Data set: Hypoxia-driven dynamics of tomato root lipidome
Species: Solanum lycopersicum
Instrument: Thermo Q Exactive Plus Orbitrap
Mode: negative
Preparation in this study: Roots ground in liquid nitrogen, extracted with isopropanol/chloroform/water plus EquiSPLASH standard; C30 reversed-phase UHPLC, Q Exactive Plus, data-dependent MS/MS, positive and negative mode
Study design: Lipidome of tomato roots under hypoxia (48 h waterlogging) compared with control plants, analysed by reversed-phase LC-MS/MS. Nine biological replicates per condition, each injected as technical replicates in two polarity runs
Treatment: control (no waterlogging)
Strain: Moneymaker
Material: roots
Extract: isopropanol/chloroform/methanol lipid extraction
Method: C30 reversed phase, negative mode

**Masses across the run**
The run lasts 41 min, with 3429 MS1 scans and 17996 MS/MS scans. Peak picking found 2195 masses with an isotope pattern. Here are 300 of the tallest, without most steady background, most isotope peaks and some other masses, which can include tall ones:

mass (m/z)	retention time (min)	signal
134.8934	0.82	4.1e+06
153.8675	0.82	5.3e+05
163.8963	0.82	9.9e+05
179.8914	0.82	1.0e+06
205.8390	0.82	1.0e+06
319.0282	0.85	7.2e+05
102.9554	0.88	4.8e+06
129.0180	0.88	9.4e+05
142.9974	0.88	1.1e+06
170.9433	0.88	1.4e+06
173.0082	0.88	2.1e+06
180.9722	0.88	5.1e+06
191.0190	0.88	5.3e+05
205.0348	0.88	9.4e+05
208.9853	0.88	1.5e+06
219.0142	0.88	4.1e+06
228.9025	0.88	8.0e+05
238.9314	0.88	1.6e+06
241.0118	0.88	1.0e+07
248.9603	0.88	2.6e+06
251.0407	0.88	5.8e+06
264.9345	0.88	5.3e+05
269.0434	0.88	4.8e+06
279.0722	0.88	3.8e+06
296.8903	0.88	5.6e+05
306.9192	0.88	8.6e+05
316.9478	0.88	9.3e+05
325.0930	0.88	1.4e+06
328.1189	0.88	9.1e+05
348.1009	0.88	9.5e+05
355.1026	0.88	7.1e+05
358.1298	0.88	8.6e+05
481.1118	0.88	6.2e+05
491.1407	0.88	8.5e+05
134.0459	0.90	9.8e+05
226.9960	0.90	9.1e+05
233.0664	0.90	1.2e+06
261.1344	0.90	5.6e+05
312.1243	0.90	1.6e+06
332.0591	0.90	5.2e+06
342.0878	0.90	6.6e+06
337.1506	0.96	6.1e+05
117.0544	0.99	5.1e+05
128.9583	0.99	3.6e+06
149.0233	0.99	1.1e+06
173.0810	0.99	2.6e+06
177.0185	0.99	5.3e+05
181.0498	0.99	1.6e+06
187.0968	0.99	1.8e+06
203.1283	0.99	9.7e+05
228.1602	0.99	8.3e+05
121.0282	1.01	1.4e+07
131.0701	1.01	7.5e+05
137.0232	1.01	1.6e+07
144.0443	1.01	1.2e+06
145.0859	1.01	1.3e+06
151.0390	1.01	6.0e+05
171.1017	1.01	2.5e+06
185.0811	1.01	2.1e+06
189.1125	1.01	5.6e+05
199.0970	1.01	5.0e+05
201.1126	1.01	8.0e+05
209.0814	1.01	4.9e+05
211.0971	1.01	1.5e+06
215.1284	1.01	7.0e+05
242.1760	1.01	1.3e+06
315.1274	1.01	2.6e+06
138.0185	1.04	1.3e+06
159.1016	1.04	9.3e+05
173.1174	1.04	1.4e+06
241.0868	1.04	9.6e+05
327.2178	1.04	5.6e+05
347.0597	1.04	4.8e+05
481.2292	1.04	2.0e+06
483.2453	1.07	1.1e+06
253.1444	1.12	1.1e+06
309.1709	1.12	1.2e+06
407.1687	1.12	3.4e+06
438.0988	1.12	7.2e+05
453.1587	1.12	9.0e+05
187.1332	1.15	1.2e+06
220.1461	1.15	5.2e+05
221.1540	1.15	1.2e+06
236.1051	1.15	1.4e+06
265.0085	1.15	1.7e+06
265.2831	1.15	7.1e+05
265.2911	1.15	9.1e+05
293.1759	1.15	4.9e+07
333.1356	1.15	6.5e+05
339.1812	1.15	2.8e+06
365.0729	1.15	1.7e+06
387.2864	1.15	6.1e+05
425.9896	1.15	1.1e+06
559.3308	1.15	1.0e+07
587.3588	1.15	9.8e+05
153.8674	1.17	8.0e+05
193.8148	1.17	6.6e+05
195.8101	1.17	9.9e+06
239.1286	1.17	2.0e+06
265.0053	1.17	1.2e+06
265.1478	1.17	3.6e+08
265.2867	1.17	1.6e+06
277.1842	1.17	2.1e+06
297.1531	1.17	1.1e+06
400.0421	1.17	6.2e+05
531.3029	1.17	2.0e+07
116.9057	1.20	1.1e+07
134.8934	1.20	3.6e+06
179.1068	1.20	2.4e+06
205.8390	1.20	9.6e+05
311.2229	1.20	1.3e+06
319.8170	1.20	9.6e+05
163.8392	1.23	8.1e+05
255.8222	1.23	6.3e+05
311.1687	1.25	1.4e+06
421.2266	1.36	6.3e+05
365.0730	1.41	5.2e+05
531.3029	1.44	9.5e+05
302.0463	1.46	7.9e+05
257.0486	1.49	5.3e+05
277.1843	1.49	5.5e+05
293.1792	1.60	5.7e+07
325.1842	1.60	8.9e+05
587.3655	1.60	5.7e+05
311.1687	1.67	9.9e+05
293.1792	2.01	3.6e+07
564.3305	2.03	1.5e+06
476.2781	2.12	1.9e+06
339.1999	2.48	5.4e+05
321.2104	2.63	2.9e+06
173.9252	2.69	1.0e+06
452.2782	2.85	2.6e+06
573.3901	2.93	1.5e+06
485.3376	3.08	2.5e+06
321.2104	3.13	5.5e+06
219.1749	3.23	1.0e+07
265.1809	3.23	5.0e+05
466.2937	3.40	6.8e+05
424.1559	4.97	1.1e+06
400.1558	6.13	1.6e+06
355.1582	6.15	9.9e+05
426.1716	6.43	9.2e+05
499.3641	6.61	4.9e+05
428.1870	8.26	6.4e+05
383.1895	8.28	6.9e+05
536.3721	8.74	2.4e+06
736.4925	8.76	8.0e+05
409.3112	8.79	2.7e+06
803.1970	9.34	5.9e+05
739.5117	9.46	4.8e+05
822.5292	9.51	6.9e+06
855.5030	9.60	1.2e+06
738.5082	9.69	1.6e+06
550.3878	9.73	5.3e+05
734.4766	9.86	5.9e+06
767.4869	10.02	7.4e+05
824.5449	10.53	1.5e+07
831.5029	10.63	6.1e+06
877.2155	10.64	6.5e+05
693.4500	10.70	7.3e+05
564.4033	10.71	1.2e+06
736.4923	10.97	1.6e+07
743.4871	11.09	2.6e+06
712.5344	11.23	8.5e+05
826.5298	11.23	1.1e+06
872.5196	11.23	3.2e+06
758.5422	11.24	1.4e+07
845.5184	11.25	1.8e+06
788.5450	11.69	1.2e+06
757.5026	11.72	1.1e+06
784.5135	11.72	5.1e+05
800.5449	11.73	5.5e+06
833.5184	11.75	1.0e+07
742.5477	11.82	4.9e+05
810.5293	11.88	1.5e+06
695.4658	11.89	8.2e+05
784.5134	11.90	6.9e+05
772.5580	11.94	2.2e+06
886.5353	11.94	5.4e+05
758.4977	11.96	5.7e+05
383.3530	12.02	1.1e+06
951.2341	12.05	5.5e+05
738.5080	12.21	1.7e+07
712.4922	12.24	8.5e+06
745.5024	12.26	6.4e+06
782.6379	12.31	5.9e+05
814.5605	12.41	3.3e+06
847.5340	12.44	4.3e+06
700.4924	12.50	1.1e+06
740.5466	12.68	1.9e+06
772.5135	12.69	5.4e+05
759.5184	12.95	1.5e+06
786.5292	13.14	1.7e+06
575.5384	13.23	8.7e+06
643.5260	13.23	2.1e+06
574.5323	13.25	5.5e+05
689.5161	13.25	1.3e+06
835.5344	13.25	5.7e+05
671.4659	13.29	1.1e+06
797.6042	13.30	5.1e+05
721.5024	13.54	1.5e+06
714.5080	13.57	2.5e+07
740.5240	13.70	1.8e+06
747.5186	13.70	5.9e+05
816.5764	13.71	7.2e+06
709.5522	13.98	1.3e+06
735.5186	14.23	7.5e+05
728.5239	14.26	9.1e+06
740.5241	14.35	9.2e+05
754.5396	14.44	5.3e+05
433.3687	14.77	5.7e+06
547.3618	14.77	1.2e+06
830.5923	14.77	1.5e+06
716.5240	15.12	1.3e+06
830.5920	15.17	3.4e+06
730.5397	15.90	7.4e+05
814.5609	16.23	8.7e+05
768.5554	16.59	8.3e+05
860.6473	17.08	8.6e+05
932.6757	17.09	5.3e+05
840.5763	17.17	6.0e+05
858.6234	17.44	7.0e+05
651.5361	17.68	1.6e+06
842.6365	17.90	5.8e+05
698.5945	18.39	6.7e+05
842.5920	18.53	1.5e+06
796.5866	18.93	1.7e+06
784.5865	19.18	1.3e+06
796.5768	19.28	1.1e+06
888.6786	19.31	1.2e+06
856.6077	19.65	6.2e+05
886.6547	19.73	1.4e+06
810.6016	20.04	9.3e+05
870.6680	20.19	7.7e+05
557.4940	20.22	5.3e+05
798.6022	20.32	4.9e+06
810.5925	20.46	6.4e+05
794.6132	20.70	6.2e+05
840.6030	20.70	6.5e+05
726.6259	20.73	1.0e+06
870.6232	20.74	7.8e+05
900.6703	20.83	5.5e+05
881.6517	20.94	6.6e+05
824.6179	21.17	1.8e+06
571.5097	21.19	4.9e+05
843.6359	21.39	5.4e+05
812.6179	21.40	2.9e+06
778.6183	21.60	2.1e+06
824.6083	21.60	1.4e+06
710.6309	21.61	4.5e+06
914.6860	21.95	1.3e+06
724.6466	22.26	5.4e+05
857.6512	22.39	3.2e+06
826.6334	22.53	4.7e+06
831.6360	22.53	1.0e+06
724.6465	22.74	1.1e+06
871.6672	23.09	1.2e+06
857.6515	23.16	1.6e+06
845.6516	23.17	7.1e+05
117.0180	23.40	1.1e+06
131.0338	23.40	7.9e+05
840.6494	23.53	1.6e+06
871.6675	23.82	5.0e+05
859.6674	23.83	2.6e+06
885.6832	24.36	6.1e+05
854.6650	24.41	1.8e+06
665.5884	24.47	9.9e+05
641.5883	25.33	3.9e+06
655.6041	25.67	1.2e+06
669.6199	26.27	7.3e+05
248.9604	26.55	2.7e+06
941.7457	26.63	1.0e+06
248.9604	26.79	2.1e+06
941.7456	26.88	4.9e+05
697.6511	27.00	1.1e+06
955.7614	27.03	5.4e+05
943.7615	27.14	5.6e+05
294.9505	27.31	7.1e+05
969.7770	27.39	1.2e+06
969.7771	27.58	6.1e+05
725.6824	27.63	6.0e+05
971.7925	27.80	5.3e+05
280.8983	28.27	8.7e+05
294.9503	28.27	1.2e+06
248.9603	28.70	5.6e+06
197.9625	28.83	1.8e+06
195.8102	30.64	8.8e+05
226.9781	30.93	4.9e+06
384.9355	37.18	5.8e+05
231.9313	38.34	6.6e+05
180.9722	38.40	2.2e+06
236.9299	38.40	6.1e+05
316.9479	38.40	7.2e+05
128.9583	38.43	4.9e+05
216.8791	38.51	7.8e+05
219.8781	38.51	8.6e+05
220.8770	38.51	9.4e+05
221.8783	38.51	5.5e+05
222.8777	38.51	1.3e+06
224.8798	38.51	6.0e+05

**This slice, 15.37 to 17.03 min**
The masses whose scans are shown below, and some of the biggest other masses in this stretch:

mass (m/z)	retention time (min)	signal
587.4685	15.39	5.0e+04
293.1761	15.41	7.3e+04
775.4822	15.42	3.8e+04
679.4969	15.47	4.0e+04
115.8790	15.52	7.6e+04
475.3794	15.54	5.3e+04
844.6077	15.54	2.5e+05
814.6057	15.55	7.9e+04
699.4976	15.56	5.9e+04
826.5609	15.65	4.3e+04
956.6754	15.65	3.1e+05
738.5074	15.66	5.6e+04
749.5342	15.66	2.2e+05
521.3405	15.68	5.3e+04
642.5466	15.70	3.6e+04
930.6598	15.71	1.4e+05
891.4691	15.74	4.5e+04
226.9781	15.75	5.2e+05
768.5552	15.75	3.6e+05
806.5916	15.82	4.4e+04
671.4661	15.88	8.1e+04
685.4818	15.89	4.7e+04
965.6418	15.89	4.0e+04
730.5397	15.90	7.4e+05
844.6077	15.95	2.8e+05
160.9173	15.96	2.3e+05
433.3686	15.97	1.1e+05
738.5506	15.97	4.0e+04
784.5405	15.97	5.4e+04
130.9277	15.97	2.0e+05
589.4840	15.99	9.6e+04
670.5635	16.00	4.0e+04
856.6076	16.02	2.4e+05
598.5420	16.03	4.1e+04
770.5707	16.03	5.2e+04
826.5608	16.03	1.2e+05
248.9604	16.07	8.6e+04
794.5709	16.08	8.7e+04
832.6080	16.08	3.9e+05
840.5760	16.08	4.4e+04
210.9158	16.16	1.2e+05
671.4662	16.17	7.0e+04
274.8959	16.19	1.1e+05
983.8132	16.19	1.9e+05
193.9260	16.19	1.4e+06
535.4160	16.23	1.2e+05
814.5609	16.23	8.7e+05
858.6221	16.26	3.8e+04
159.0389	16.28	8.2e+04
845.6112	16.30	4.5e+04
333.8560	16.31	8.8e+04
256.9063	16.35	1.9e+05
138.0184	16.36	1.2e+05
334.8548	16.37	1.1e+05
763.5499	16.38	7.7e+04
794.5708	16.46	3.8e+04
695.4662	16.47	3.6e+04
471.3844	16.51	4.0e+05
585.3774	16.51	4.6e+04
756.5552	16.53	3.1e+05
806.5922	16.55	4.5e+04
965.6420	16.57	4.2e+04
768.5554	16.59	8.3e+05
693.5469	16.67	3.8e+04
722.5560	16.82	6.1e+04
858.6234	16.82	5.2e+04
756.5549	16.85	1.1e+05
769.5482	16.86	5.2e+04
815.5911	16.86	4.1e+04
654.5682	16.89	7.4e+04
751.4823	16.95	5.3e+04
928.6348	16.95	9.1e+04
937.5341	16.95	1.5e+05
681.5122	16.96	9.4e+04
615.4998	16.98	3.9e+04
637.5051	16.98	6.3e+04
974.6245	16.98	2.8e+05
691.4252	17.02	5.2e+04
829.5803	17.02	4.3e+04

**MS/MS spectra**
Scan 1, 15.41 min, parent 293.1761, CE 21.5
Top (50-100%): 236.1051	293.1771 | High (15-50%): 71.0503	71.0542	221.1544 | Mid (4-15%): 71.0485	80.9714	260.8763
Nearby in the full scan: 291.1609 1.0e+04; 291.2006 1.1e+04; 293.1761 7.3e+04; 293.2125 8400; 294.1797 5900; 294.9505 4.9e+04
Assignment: Likely formula C17H26O4 ([M-H]-, ion C17H25O4-). (p = 0.71).
Peaks: 71.0503 = C4H7O- | 221.1544 = C14H21O2- | 236.1051 = C13H16O4-• | 293.1771 = C17H25O4- (precursor)

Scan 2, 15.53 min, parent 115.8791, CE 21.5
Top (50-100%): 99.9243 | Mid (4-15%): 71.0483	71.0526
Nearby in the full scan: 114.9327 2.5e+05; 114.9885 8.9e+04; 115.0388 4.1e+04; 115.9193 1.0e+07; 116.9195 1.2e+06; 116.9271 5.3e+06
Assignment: Reads as inorganic or metal-containing ion. A better scan would help confirm this. (p = 0.78) The spectrum may be mixed.

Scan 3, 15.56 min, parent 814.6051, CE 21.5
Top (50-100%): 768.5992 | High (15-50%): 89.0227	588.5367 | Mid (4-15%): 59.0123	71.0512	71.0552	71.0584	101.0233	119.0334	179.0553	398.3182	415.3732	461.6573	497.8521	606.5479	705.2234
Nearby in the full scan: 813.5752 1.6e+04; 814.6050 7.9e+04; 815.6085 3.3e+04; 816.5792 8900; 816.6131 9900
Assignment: Composition C45H84NO11-; not identified further. (p = 1.00). Class: Sphingolipids.
Peaks: 71.0512 = C4H7O- | 179.0553 = C6H11O6- | 588.5367 = C38H70NO3- | 606.5479 = C38H72NO4- | 768.5992 = C44H82NO9-

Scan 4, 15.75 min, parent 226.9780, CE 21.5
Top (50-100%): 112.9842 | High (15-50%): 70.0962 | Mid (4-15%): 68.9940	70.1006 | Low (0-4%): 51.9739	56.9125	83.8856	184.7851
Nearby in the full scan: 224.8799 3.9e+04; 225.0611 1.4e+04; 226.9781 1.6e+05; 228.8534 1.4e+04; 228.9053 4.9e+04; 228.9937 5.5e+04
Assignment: Reads as inorganic or metal-containing ion. A better scan would help confirm this. (p = 0.78)

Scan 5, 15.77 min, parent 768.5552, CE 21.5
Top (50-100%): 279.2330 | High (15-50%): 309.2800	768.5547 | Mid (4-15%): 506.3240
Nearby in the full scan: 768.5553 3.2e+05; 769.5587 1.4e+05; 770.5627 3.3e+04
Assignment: Level 3: PE 18:2_20:1 | C43H80NO8P | [M-H]-.
Peaks: 279.2330 = C18H31O2- | 309.2800 = C20H37O2- | 506.3240 = C25H49NO7P- | 768.5547 = C43H79NO8P- (precursor)

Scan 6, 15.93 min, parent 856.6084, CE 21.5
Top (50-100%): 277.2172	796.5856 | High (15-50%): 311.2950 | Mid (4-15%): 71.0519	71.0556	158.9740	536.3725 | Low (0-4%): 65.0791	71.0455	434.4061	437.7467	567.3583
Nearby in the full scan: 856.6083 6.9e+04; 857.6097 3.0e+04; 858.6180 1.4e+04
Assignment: Fragments are those of a phosphatidylcholine. Mass fits PC 18:3_20:0, C46H86NO8P, as [M+HCOO]-. Double-bond positions are not determined.
Peaks: 277.2172 = C18H29O2- | 311.2950 = C20H39O2- | 536.3725 = C27H55NO7P- | 796.5856 = C45H83NO8P-

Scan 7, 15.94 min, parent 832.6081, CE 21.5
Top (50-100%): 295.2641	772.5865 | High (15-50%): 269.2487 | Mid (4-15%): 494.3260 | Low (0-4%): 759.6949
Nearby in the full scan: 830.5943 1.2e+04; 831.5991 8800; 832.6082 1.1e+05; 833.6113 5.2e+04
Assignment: The fragments point to phosphatidylcholine: PC 17:0_19:1, C44H86NO8P, [M+HCOO]-.
Peaks: 269.2487 = C17H33O2- | 295.2641 = C19H35O2- | 494.3260 = C24H49NO7P- | 772.5865 = C43H83NO8P-

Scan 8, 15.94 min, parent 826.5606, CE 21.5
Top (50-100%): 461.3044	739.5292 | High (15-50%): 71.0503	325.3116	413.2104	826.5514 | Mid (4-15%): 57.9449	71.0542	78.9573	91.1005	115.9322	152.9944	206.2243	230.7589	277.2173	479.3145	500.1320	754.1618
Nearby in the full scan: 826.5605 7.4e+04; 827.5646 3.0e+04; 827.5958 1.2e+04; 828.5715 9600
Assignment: Likely formula C45H82NO10P ([M-H]-, ion C45H81NO10P-). (p = 0.96). Class: Glycerophospholipids.
Peaks: 71.0503 = C4H7O- | 277.2173 = C18H29O2- | 325.3116 = C21H41O2- | 413.2104 = C21H34O6P- | 461.3044 = C24H46O6P- | 479.3145 = C24H48O7P- | 739.5292 = C42H76O8P- | 826.5514 = C45H81NO10P- (precursor)

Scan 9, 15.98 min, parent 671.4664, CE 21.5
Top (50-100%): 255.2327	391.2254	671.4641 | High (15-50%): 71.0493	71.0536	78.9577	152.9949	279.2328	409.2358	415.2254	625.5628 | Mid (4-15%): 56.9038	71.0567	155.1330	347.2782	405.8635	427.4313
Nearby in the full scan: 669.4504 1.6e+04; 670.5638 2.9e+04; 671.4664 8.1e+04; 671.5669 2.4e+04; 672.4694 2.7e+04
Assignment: Fragments are those of a phosphatidic acid. Mass fits PA 16:0_18:2, C37H69O8P, as [M-H]-. Double-bond positions are not determined.
Peaks: 71.0493 = C4H7O- | 152.9949 = C3H6O5P- | 255.2327 = C16H31O2- | 279.2328 = C18H31O2- | 391.2254 = C19H36O6P- | 409.2358 = C19H38O7P- | 415.2254 = C21H36O6P- | 427.4313 = C31H55- | 671.4641 = C37H68O8P- (precursor)

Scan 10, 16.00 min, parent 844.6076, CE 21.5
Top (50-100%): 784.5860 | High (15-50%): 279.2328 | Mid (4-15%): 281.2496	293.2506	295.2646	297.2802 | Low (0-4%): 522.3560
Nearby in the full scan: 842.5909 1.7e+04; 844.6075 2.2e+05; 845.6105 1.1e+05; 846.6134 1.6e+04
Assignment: PC 37:2, C45H86NO8P, [M+HCOO]-; phosphatidylcholine by its class-specific fragments. Sum composition; the individual chains are not resolved.
Peaks: 279.2328 = C18H31O2- | 295.2646 = C19H35O2- | 297.2802 = C19H37O2- | 784.5860 = C44H83NO8P-

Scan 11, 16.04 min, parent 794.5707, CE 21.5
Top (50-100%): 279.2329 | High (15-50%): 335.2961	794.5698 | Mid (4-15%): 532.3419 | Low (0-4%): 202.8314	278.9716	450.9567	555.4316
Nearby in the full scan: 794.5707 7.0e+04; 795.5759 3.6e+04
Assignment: Lipid PE 40:4 (C45H82NO8P, [M-H]-); chains and positions are not fixed. (p = 0.99).
Peaks: 279.2329 = C18H31O2- | 335.2961 = C22H39O2- | 532.3419 = C27H51NO7P- | 794.5698 = C45H81NO8P- (precursor)

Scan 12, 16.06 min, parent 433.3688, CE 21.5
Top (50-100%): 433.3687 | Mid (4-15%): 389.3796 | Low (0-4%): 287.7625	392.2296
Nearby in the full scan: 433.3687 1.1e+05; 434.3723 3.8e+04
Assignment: Composition C28H49O3-; not identified further. (p = 0.98).
Peaks: 389.3796 = C27H49O- | 433.3687 = C28H49O3- (precursor)

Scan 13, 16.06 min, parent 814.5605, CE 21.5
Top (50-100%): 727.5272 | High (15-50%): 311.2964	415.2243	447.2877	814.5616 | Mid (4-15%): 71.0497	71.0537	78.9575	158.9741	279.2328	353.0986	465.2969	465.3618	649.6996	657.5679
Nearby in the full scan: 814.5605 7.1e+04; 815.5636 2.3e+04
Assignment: Lipid: PS 18:2_20:0 (C44H82NO10P, [M-H]-).
Peaks: 71.0497 = C4H7O- | 279.2328 = C18H31O2- | 415.2243 = C21H36O6P- | 447.2877 = C23H44O6P- | 465.2969 = C23H46O7P- | 657.5679 = C39H77O7- | 727.5272 = C41H76O8P- | 814.5616 = C44H81NO10P- (precursor)

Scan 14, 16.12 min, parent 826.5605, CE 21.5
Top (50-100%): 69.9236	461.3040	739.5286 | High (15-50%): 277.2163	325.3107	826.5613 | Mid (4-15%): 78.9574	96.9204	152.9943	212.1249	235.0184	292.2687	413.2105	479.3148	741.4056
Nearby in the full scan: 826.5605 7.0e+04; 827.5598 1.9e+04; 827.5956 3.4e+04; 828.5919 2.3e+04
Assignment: Level 3: PS 18:3_21:0 | C45H82NO10P | [M-H]-. Chain lengths come from the fragments; sn-positions and double-bond positions are open.
Peaks: 277.2163 = C18H29O2- | 325.3107 = C21H41O2- | 413.2105 = C21H34O6P- | 461.3040 = C24H46O6P- | 479.3148 = C24H48O7P- | 739.5286 = C42H76O8P- | 826.5613 = C45H81NO10P- (precursor)

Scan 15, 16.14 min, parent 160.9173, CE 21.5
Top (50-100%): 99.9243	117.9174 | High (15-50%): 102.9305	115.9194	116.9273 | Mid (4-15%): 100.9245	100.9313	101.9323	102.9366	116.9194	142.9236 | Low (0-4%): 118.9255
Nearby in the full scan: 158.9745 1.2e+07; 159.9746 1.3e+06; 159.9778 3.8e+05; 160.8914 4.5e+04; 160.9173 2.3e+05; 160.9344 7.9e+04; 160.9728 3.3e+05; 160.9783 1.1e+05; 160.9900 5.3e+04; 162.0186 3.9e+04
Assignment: Reads as inorganic or metal-containing ion. (p = 0.80) The spectrum may be mixed.

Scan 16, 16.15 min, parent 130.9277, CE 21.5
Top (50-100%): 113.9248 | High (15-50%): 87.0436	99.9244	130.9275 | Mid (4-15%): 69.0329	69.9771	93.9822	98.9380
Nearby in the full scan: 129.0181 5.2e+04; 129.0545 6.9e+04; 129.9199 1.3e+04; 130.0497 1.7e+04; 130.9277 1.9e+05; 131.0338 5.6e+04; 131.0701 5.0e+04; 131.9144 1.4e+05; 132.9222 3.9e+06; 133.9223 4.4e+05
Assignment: Reads as inorganic or metal-containing ion. (p = 0.80)

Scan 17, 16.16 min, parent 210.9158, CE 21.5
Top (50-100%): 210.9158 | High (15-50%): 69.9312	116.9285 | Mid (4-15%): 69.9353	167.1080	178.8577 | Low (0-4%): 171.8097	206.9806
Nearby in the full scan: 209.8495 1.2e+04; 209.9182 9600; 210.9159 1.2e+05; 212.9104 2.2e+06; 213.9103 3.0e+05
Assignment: Reads as inorganic or metal-containing ion. (p = 0.80)

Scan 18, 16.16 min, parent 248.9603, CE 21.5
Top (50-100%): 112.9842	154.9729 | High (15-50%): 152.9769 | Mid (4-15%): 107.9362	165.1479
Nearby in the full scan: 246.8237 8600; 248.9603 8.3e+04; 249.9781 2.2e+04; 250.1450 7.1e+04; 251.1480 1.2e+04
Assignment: Reads as inorganic or metal-containing ion. (p = 0.80)

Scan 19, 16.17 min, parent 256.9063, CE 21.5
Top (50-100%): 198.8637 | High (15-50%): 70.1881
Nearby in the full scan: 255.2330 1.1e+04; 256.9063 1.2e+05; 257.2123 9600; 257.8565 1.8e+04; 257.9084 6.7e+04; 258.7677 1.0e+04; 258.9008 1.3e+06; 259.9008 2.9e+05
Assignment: Reads as inorganic or metal-containing ion. A better scan would help confirm this. (p = 0.78)

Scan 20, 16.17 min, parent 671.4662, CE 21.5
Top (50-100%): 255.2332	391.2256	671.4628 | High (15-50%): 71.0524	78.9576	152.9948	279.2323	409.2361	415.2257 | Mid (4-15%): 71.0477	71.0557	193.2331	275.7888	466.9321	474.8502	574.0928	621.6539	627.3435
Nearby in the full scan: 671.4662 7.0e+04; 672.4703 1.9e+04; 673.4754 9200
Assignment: [M-H]- of PA 16:0_18:2, C37H69O8P (rule-based lipid annotation).
Peaks: 152.9948 = C3H6O5P- | 255.2332 = C16H31O2- | 279.2323 = C18H31O2- | 391.2256 = C19H36O6P- | 409.2361 = C19H38O7P- | 415.2257 = C21H36O6P- | 671.4628 = C37H68O8P- (precursor)

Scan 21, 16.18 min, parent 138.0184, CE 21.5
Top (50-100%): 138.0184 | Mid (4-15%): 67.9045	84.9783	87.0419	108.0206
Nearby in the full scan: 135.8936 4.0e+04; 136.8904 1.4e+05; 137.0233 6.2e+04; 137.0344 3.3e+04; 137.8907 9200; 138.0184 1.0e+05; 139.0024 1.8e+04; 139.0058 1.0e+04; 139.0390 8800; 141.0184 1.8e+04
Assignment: Reads as inorganic or metal-containing ion. A better scan would help confirm this. (p = 0.78)

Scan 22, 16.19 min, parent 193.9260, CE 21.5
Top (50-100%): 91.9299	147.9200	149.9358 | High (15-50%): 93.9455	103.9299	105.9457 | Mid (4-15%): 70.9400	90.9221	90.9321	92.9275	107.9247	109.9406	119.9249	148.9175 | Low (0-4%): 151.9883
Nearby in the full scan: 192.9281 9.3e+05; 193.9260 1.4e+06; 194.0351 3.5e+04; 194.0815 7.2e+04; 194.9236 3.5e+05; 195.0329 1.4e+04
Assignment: Reads as inorganic or metal-containing ion. (p = 0.80)

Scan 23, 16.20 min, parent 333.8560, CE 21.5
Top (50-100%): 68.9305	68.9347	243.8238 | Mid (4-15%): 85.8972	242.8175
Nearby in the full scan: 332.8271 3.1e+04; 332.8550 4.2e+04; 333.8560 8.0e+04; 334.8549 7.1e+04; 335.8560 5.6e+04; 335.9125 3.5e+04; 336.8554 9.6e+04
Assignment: Reads as inorganic or metal-containing ion. (p = 0.80)

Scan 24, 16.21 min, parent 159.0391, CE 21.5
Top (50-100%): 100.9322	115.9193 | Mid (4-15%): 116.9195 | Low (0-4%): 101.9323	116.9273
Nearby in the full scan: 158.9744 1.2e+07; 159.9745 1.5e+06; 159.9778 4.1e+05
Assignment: Reads as inorganic or metal-containing ion. (p = 0.80) The spectrum may be mixed.

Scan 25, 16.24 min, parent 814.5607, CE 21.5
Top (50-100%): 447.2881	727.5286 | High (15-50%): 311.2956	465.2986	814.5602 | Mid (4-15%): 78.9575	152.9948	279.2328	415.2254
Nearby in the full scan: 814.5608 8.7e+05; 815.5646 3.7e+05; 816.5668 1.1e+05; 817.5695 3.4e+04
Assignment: Likely formula C44H82NO10P ([M-H]-, ion C44H81NO10P-). (p = 0.99). Class: Glycerophospholipids.
Peaks: 152.9948 = C3H6O5P- | 279.2328 = C18H31O2- | 311.2956 = C20H39O2- | 415.2254 = C21H36O6P- | 447.2881 = C23H44O6P- | 465.2986 = C23H46O7P- | 727.5286 = C41H76O8P- | 814.5602 = C44H81NO10P- (precursor)

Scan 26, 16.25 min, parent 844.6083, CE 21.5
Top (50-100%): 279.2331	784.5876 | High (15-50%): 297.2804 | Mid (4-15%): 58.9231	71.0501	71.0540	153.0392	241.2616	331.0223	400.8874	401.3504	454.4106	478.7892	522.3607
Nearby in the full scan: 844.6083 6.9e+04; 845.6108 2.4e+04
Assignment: Level 3: PC 18:2_19:0 | C45H86NO8P | [M+HCOO]-.
Peaks: 71.0501 = C4H7O- | 279.2331 = C18H31O2- | 297.2804 = C19H37O2- | 331.0223 = C12H12O9P- | 784.5876 = C44H83NO8P-

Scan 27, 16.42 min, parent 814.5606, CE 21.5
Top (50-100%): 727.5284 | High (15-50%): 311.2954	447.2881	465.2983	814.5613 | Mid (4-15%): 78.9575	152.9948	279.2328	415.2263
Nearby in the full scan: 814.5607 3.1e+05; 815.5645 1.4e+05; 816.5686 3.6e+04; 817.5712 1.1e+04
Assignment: Likely formula C44H82NO10P ([M-H]-, ion C44H81NO10P-). (p = 0.99). Class: Glycerophospholipids.
Peaks: 152.9948 = C3H6O5P- | 279.2328 = C18H31O2- | 311.2954 = C20H39O2- | 415.2263 = C21H36O6P- | 447.2881 = C23H44O6P- | 465.2983 = C23H46O7P- | 727.5284 = C41H76O8P- | 814.5613 = C44H81NO10P- (precursor)

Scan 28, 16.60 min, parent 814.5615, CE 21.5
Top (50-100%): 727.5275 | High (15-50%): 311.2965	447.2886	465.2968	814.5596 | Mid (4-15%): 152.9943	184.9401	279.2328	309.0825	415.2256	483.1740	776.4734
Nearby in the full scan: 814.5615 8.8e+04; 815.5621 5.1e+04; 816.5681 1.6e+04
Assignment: Composition C44H81NO10P-; not identified further. (p = 1.00). Class: Glycerophospholipids.
Peaks: 279.2328 = C18H31O2- | 415.2256 = C21H36O6P- | 447.2886 = C23H44O6P- | 727.5275 = C41H76O8P- | 814.5596 = C44H81NO10P- (precursor)

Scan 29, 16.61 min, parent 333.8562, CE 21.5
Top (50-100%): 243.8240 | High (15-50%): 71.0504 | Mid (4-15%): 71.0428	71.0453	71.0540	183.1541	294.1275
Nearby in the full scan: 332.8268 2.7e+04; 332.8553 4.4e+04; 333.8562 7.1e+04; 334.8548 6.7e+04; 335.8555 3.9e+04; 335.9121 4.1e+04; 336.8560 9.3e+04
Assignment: Reads as inorganic or metal-containing ion. A better scan would help confirm this. (p = 0.78)

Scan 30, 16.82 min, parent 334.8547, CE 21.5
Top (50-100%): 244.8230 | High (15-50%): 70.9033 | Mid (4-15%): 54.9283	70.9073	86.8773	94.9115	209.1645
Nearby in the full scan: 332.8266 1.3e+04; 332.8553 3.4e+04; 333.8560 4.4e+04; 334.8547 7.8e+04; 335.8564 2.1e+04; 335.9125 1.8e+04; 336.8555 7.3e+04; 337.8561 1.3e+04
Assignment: Reads as inorganic or metal-containing ion. A better scan would help confirm this. (p = 0.78)

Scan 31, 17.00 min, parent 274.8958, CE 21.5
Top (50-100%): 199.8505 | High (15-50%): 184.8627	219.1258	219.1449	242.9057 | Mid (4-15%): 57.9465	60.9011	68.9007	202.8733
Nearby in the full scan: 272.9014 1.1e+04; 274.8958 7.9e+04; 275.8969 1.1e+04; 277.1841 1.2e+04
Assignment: Reads as inorganic or metal-containing ion. (p = 0.80)

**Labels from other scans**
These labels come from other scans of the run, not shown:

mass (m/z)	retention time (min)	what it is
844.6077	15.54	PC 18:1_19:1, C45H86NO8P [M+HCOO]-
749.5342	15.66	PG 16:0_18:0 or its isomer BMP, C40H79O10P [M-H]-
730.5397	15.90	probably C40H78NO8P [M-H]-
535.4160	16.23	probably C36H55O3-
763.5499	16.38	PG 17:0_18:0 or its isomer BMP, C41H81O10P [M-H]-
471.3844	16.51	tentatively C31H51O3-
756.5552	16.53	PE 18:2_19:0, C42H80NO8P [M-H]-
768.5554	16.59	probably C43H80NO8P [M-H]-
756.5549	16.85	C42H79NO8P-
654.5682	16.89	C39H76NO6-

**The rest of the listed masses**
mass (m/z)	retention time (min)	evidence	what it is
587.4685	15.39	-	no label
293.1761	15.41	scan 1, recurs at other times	probably C17H26O4 [M-H]- (perhaps background, or a peak's tail)
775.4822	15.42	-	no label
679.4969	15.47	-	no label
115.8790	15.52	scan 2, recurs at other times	probably an inorganic or metal-containing ion (perhaps background, or a peak's tail)
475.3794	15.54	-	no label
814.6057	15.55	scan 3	C45H84NO11-
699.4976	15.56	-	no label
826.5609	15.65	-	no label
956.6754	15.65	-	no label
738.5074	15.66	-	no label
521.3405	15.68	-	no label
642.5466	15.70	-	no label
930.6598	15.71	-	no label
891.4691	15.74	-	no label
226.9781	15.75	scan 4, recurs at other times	probably an inorganic or metal-containing ion (perhaps background, or a peak's tail)
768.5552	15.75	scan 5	PE 18:2_20:1, C43H80NO8P [M-H]-
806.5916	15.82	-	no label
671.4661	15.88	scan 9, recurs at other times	PA 16:0_18:2, C37H69O8P [M-H]- (perhaps background, or a peak's tail)
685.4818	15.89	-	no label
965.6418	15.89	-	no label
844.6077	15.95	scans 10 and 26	PC 37:2, C45H86NO8P [M+HCOO]-
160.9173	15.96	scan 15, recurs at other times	probably an inorganic or metal-containing ion (perhaps background, or a peak's tail)
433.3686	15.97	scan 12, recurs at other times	C28H49O3- (perhaps background, or a peak's tail)
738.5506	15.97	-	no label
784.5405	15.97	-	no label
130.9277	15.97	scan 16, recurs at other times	probably an inorganic or metal-containing ion (perhaps background, or a peak's tail)
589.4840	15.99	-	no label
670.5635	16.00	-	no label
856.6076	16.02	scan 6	PC 18:3_20:0, C46H86NO8P [M+HCOO]-
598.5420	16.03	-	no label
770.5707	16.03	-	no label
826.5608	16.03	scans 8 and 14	PS 18:3_21:0, C45H82NO10P [M-H]-
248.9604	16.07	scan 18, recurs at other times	probably an inorganic or metal-containing ion (perhaps background, or a peak's tail)
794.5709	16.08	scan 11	PE 40:4, C45H82NO8P [M-H]-
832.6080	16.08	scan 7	PC 17:0_19:1, C44H86NO8P [M+HCOO]-
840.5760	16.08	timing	probably [M+HCOO]- of the molecule that gives 794.5709 (PE 40:4)
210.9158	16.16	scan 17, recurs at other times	probably an inorganic or metal-containing ion (perhaps background, or a peak's tail)
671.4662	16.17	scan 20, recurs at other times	PA 16:0_18:2, C37H69O8P [M-H]- (perhaps background, or a peak's tail)
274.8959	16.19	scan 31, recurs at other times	probably an inorganic or metal-containing ion (perhaps background, or a peak's tail)
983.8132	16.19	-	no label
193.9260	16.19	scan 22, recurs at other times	probably an inorganic or metal-containing ion (perhaps background, or a peak's tail)
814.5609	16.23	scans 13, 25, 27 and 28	PS 18:2_20:0, C44H82NO10P [M-H]-
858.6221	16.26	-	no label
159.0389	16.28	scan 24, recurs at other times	probably an inorganic or metal-containing ion (perhaps background, or a peak's tail)
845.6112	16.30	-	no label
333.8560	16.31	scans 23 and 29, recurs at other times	probably an inorganic or metal-containing ion (perhaps background, or a peak's tail)
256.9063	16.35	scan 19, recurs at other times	probably an inorganic or metal-containing ion (perhaps background, or a peak's tail)
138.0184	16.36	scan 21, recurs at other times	probably an inorganic or metal-containing ion (perhaps background, or a peak's tail)
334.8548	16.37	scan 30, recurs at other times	probably an inorganic or metal-containing ion (perhaps background, or a peak's tail)
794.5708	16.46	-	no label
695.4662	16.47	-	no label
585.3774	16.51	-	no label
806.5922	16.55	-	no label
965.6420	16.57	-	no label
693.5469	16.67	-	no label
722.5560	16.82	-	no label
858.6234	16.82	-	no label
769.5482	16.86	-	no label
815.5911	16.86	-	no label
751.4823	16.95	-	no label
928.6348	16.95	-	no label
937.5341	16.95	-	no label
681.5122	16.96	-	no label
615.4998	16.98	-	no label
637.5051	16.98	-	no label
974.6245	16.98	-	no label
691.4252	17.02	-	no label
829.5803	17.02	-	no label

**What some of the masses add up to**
- At 16.08 min, 2 masses probably come from one molecule, PE 40:4 (C45H82NO8P): 794.5709 [M-H]- and 840.5760 [M+HCOO]-.